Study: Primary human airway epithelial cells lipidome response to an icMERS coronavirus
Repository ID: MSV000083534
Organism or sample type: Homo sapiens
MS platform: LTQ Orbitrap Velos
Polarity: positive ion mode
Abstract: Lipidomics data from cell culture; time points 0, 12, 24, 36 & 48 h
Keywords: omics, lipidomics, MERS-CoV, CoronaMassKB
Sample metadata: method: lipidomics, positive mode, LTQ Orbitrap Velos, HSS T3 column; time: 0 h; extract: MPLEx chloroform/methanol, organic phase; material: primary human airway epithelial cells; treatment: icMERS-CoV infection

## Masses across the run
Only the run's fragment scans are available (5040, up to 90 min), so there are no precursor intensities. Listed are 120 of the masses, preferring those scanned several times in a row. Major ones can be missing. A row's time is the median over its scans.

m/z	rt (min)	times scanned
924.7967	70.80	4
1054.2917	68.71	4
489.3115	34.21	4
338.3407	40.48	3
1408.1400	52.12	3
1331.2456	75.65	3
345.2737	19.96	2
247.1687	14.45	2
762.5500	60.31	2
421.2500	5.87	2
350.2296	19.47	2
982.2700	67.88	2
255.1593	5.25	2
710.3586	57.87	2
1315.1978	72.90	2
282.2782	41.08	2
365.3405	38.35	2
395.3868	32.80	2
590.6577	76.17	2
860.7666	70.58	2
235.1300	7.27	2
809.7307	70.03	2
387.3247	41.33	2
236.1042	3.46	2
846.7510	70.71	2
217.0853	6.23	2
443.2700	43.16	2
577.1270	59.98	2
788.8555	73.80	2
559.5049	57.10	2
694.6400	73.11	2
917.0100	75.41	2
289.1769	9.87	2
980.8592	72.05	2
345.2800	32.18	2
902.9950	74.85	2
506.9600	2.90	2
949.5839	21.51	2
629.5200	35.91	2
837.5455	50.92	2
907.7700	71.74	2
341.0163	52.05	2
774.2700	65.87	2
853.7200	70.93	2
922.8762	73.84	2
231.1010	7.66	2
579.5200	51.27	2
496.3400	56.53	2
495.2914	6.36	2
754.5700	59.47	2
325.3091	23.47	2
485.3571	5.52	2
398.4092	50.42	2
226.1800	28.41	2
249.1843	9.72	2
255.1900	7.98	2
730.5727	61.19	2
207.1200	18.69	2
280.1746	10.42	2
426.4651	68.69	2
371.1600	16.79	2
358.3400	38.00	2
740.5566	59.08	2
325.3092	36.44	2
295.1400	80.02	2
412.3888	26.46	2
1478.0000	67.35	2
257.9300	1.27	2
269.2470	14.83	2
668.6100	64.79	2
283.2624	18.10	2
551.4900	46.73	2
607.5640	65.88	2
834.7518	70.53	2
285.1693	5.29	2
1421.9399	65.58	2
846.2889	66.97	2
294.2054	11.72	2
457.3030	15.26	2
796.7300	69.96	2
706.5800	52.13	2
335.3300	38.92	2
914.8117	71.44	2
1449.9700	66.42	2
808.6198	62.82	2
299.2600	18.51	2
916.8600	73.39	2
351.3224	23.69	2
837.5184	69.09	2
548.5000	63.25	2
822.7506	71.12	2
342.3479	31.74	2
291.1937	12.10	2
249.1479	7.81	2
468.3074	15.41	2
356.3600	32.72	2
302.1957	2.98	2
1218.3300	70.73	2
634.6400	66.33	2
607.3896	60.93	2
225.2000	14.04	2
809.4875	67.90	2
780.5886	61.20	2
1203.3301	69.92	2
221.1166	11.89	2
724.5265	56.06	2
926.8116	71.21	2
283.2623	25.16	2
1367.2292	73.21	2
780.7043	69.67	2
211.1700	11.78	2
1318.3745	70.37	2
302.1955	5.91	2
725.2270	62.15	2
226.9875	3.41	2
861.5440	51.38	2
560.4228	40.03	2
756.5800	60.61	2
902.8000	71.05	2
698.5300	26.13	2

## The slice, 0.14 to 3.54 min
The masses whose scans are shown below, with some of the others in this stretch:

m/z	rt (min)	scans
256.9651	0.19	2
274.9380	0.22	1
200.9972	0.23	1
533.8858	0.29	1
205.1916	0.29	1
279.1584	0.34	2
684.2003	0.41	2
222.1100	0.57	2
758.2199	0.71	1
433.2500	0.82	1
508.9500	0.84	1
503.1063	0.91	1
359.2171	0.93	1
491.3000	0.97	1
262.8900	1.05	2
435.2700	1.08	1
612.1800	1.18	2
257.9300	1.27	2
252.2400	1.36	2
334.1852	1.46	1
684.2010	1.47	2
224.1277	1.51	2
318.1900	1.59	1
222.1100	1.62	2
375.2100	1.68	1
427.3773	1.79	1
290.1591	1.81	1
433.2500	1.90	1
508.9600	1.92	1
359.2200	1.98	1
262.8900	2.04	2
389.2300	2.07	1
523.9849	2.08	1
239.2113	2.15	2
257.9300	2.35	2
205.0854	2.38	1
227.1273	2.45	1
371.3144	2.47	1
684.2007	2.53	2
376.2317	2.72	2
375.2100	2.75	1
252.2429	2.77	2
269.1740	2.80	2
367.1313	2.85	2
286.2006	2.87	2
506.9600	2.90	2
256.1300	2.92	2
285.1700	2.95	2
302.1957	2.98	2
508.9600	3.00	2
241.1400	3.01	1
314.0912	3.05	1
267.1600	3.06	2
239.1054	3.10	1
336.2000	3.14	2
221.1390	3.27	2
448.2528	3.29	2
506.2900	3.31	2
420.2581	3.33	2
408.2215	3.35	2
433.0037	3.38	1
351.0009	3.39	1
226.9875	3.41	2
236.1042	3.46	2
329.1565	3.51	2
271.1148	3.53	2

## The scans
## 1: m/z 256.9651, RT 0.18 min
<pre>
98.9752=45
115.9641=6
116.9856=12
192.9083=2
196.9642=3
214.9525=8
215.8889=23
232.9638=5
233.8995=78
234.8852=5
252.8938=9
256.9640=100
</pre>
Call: Likely inorganic or metal-containing ion.

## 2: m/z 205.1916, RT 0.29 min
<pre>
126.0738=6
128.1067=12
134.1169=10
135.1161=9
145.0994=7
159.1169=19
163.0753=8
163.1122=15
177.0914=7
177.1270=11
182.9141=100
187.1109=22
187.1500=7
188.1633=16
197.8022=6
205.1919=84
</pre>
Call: Fragments with one fitting formula: 134.1169 C6H16NO2+.

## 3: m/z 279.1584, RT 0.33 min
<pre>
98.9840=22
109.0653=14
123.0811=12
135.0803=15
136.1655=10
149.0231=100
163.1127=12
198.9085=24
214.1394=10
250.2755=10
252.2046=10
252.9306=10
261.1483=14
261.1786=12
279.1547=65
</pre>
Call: Likely formula C16H22O4 ([M+H]+, ion C16H23O4+).
Peaks: 261.1483 C16H21O3+; 149.0231 C8H5O3+; 135.0803 C9H11O+; 123.0811 C8H11O+; 109.0653 C7H9O+
Structure candidates for C16H22O4 [M+H]+, most likely first: 0.05 Octyl hydrogen phthalate, CCCCCCCCOC(=O)c1ccccc1C(=O)O; 0.04 Diisobutyl phthalate, CC(C)COC(=O)c1ccccc1C(=O)OCC(C)C; 0.04 Dibutyl phthalate, CCCCOC(=O)c1ccccc1C(=O)OCCCC; 0.87 something else

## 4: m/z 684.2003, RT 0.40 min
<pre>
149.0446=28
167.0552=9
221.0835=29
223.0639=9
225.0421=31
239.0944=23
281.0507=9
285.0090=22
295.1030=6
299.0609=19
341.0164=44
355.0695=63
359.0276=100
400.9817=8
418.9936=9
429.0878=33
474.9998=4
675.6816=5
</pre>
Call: Likely siloxane background ion.

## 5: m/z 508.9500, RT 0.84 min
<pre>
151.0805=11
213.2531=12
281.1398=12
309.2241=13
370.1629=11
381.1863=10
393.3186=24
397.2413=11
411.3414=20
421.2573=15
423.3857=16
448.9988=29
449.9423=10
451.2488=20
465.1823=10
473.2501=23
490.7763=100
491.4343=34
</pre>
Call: Likely inorganic or metal-containing ion. A better scan would help confirm this.

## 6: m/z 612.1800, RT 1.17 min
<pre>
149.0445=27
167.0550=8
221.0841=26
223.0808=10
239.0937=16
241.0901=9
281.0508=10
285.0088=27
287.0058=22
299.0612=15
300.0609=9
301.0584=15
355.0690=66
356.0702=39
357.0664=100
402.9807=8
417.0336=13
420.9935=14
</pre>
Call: Likely siloxane background ion.

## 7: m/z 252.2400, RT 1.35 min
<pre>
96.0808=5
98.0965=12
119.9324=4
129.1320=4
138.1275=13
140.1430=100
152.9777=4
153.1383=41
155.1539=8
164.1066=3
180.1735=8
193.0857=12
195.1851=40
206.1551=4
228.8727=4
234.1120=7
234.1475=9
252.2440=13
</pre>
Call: Likely formula C15H29N3 ([M+H]+, ion C15H30N3+).
Peaks: 252.2440 C15H30N3+ (precursor); 195.1851 C12H23N2+; 180.1735 C12H22N+; 155.1539 C9H19N2+; 153.1383 C9H17N2+; 140.1430 C9H18N+; 138.1275 C9H16N+; 98.0965 C6H12N+; 96.0808 C6H10N+

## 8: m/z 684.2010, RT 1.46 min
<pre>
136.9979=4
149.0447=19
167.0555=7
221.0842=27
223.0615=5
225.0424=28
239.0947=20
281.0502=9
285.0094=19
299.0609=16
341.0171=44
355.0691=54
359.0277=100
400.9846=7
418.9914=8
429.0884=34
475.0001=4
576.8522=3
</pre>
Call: Likely siloxane background ion.

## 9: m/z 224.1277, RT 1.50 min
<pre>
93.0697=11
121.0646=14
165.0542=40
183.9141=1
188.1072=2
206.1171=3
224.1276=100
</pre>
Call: Composition C12H18NO3+; not identified further.
Peaks: 224.1276 C12H18NO3+ (precursor); 206.1171 C12H16NO2+; 188.1072 C12H14NO+; 165.0542 C9H9O3+; 121.0646 C8H9O+; 93.0697 C7H9+

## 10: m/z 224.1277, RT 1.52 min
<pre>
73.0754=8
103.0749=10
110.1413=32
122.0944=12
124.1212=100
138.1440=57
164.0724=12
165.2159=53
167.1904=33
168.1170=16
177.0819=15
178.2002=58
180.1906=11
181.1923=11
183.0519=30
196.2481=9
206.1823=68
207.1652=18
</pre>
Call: Composition C12H18NO3+; not identified further. A better scan would help confirm this. Much of the strong signal is not assigned to this ion.

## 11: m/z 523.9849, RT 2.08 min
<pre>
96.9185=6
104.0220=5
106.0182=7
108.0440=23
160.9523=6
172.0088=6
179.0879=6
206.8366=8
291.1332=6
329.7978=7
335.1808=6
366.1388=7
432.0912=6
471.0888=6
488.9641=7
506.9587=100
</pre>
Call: Losses from the precursor: NH3 to 506.9587. Fragments with one fitting formula: 108.0440 C6H6NO+.

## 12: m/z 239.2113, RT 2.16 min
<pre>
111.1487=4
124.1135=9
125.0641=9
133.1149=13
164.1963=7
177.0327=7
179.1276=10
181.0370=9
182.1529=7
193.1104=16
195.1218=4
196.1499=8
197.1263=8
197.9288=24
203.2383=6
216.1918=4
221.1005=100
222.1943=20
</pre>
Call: Composition C14H27N2O+; not identified further. A better scan would help confirm this. Much of the strong signal is not assigned to this ion.

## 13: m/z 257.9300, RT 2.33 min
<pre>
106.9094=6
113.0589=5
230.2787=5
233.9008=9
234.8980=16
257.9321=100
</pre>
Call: Likely inorganic or metal-containing ion.

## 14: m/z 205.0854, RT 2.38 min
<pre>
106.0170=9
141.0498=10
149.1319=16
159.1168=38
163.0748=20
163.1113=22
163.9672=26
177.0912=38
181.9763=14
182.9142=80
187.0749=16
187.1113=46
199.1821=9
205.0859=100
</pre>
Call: Best ion formula, uncertain: C12H13O3+. This ion alone may not settle the call.

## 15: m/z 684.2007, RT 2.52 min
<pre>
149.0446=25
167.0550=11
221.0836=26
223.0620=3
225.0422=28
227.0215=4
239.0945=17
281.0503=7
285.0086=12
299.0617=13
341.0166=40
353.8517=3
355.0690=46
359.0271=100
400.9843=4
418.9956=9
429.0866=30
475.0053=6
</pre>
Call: Likely siloxane background ion.

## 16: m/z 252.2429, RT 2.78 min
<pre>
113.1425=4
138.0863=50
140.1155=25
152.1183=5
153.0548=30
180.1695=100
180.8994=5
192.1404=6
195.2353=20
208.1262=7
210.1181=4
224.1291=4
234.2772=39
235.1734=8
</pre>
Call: Composition C15H30N3+; not identified further. A better scan would help confirm this. Much of the strong signal is not assigned to this ion.

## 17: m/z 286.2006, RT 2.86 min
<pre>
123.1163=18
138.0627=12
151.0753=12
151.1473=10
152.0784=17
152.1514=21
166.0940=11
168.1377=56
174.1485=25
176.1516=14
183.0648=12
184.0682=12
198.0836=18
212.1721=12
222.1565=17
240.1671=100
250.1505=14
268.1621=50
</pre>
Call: Best ion formula, uncertain: C15H28NO4+. A better scan would help confirm this.

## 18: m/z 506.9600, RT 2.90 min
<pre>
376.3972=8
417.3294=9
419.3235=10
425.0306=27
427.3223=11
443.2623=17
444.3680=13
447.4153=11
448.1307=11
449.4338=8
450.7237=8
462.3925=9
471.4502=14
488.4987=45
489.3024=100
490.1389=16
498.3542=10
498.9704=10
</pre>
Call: Likely inorganic or metal-containing ion. A better scan would help confirm this.

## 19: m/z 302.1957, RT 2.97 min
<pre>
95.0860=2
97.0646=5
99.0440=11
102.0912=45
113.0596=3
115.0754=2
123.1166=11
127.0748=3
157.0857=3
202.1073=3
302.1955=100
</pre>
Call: Likely formula C15H27NO5 ([M+H]+, ion C15H28NO5+). A better scan would help confirm this.
Peaks: 302.1955 C15H28NO5+ (precursor); 202.1073 C9H16NO4+; 157.0857 C8H13O3+; 127.0748 C7H11O2+; 123.1166 C9H15+; 115.0754 C6H11O2+; 113.0596 C6H9O2+; 102.0912 C5H12NO+; 99.0440 C5H7O2+; 97.0646 C6H9O+; 95.0860 C7H11+

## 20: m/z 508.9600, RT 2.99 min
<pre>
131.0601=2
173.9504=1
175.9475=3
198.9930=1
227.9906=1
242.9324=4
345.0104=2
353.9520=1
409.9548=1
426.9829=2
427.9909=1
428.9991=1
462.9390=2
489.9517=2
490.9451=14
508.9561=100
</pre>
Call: Likely inorganic or metal-containing ion.

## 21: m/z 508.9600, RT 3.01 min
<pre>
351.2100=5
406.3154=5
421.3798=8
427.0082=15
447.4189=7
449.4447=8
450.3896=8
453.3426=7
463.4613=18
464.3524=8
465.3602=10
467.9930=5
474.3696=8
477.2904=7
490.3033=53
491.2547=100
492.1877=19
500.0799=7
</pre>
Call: Likely inorganic or metal-containing ion. A better scan would help confirm this.

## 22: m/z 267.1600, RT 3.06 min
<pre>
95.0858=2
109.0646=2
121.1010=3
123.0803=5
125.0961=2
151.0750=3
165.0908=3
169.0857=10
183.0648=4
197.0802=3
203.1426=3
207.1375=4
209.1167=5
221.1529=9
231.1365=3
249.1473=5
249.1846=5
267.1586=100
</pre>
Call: Fragments with one fitting formula: 125.0961 C8H13O+, 123.0803 C8H11O+, 121.1010 C9H13+, 109.0646 C7H9O+, 95.0858 C7H11+.

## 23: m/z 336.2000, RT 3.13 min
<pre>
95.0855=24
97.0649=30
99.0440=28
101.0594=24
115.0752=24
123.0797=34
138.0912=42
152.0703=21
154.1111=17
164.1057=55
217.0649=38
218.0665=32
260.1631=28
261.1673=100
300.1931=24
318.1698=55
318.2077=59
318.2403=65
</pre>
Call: Best ion formula, uncertain: C15H30NO7+. This spectrum alone may not be enough to confirm it.

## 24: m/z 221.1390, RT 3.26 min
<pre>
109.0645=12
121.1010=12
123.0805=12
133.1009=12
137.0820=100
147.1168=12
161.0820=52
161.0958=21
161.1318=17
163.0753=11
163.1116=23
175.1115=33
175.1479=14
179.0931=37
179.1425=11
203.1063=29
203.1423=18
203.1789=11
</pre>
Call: Ranked ion formulas (unconfirmed): C11H17N4O+ 0.15. Losses from the precursor: C3H6 to 179.0931. Fragments with one fitting formula: 163.1116 C11H15O+, 161.1318 C12H17+, 161.0820 C8H9N4+, 137.0820 C6H9N4+.

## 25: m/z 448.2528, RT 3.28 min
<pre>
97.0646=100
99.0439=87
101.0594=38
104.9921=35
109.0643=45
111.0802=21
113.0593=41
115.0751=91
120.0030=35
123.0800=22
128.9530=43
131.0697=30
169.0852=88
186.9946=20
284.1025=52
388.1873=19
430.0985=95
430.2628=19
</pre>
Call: Best ion formula, uncertain: C21H38NO9+.
Peaks: 169.0852 C9H13O3+; 131.0697 C6H11O3+; 123.0800 C8H11O+; 115.0751 C6H11O2+; 113.0593 C6H9O2+; 111.0802 C7H11O+; 109.0643 C7H9O+; 101.0594 C5H9O2+; 99.0439 C5H7O2+; 97.0646 C6H9O+

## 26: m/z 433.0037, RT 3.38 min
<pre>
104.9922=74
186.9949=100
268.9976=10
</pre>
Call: Reads as salt cluster ion (C10H15O10Na6+).

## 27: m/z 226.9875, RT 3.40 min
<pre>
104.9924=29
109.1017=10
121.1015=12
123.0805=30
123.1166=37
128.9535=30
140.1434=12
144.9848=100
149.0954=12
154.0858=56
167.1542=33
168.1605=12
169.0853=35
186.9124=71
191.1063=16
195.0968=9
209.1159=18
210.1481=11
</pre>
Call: Reads as salt cluster ion (C4H7O5Na4+). A better scan would help confirm this.

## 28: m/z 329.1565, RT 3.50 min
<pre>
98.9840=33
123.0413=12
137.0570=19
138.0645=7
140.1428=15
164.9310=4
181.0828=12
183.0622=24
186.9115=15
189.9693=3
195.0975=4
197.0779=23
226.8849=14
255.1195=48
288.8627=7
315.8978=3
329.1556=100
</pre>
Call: Best ion formula, uncertain: C14H26NaO7+. A better scan would help confirm this.
Peaks: 329.1556 C14H26NaO7+ (precursor); 255.1195 C11H20NaO5+; 197.0779 C8H14NaO4+; 183.0622 C7H12NaO4+; 181.0828 C8H14NaO3+; 137.0570 C6H10NaO2+; 123.0413 C5H8NaO2+

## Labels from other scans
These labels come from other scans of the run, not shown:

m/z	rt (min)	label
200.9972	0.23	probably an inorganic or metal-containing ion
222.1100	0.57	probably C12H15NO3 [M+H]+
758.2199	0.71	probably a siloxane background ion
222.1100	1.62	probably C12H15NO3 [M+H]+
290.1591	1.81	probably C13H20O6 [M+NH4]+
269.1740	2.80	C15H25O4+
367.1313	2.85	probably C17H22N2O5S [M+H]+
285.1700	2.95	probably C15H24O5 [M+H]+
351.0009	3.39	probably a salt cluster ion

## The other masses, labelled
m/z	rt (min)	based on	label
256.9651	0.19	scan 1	probably an inorganic or metal-containing ion
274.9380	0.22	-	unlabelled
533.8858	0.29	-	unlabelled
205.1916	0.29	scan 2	unlabelled
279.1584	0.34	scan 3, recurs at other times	probably C16H22O4 [M+H]+ (perhaps background, or a peak's tail)
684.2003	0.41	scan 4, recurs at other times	probably a siloxane background ion (perhaps background, or a peak's tail)
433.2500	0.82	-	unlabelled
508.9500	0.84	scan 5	probably an inorganic or metal-containing ion
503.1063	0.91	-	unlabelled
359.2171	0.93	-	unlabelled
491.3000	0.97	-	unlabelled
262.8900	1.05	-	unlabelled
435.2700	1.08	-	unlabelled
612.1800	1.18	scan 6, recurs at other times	probably a siloxane background ion (perhaps background, or a peak's tail)
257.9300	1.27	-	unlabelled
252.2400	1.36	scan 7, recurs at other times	probably C15H29N3 [M+H]+ (perhaps background, or a peak's tail)
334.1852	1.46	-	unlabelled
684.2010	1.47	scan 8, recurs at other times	probably a siloxane background ion (perhaps background, or a peak's tail)
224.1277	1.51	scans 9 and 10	C12H18NO3+
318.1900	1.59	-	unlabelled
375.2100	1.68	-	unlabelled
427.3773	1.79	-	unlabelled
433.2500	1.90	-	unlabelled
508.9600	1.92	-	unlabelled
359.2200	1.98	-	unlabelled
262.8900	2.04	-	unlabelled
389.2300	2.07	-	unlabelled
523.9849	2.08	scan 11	unlabelled
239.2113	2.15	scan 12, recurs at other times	probably C14H27N2O+ (the spectrum may be mixed) (perhaps background, or a peak's tail)
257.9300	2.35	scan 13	probably an inorganic or metal-containing ion
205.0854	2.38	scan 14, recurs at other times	tentatively C12H13O3+ (perhaps background, or a peak's tail)
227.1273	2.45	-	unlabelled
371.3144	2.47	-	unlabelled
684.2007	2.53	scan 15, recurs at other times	probably a siloxane background ion (perhaps background, or a peak's tail)
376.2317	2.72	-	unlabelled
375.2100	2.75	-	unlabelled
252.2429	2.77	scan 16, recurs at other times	probably C15H30N3+ (the spectrum may be mixed) (perhaps background, or a peak's tail)
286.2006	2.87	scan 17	tentatively C15H28NO4+
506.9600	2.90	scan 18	probably an inorganic or metal-containing ion
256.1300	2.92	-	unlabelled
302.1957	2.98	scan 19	probably C15H27NO5 [M+H]+
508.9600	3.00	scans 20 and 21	probably an inorganic or metal-containing ion
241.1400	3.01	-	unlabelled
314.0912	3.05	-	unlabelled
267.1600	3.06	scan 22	unlabelled
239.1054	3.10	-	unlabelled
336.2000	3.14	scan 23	tentatively C15H30NO7+
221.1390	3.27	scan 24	unlabelled
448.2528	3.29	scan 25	tentatively C21H38NO9+
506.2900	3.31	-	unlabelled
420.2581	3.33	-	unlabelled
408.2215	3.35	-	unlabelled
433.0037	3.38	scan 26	probably a salt cluster ion
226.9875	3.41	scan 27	probably a salt cluster ion
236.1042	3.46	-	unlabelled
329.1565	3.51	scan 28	tentatively C14H26NaO7+
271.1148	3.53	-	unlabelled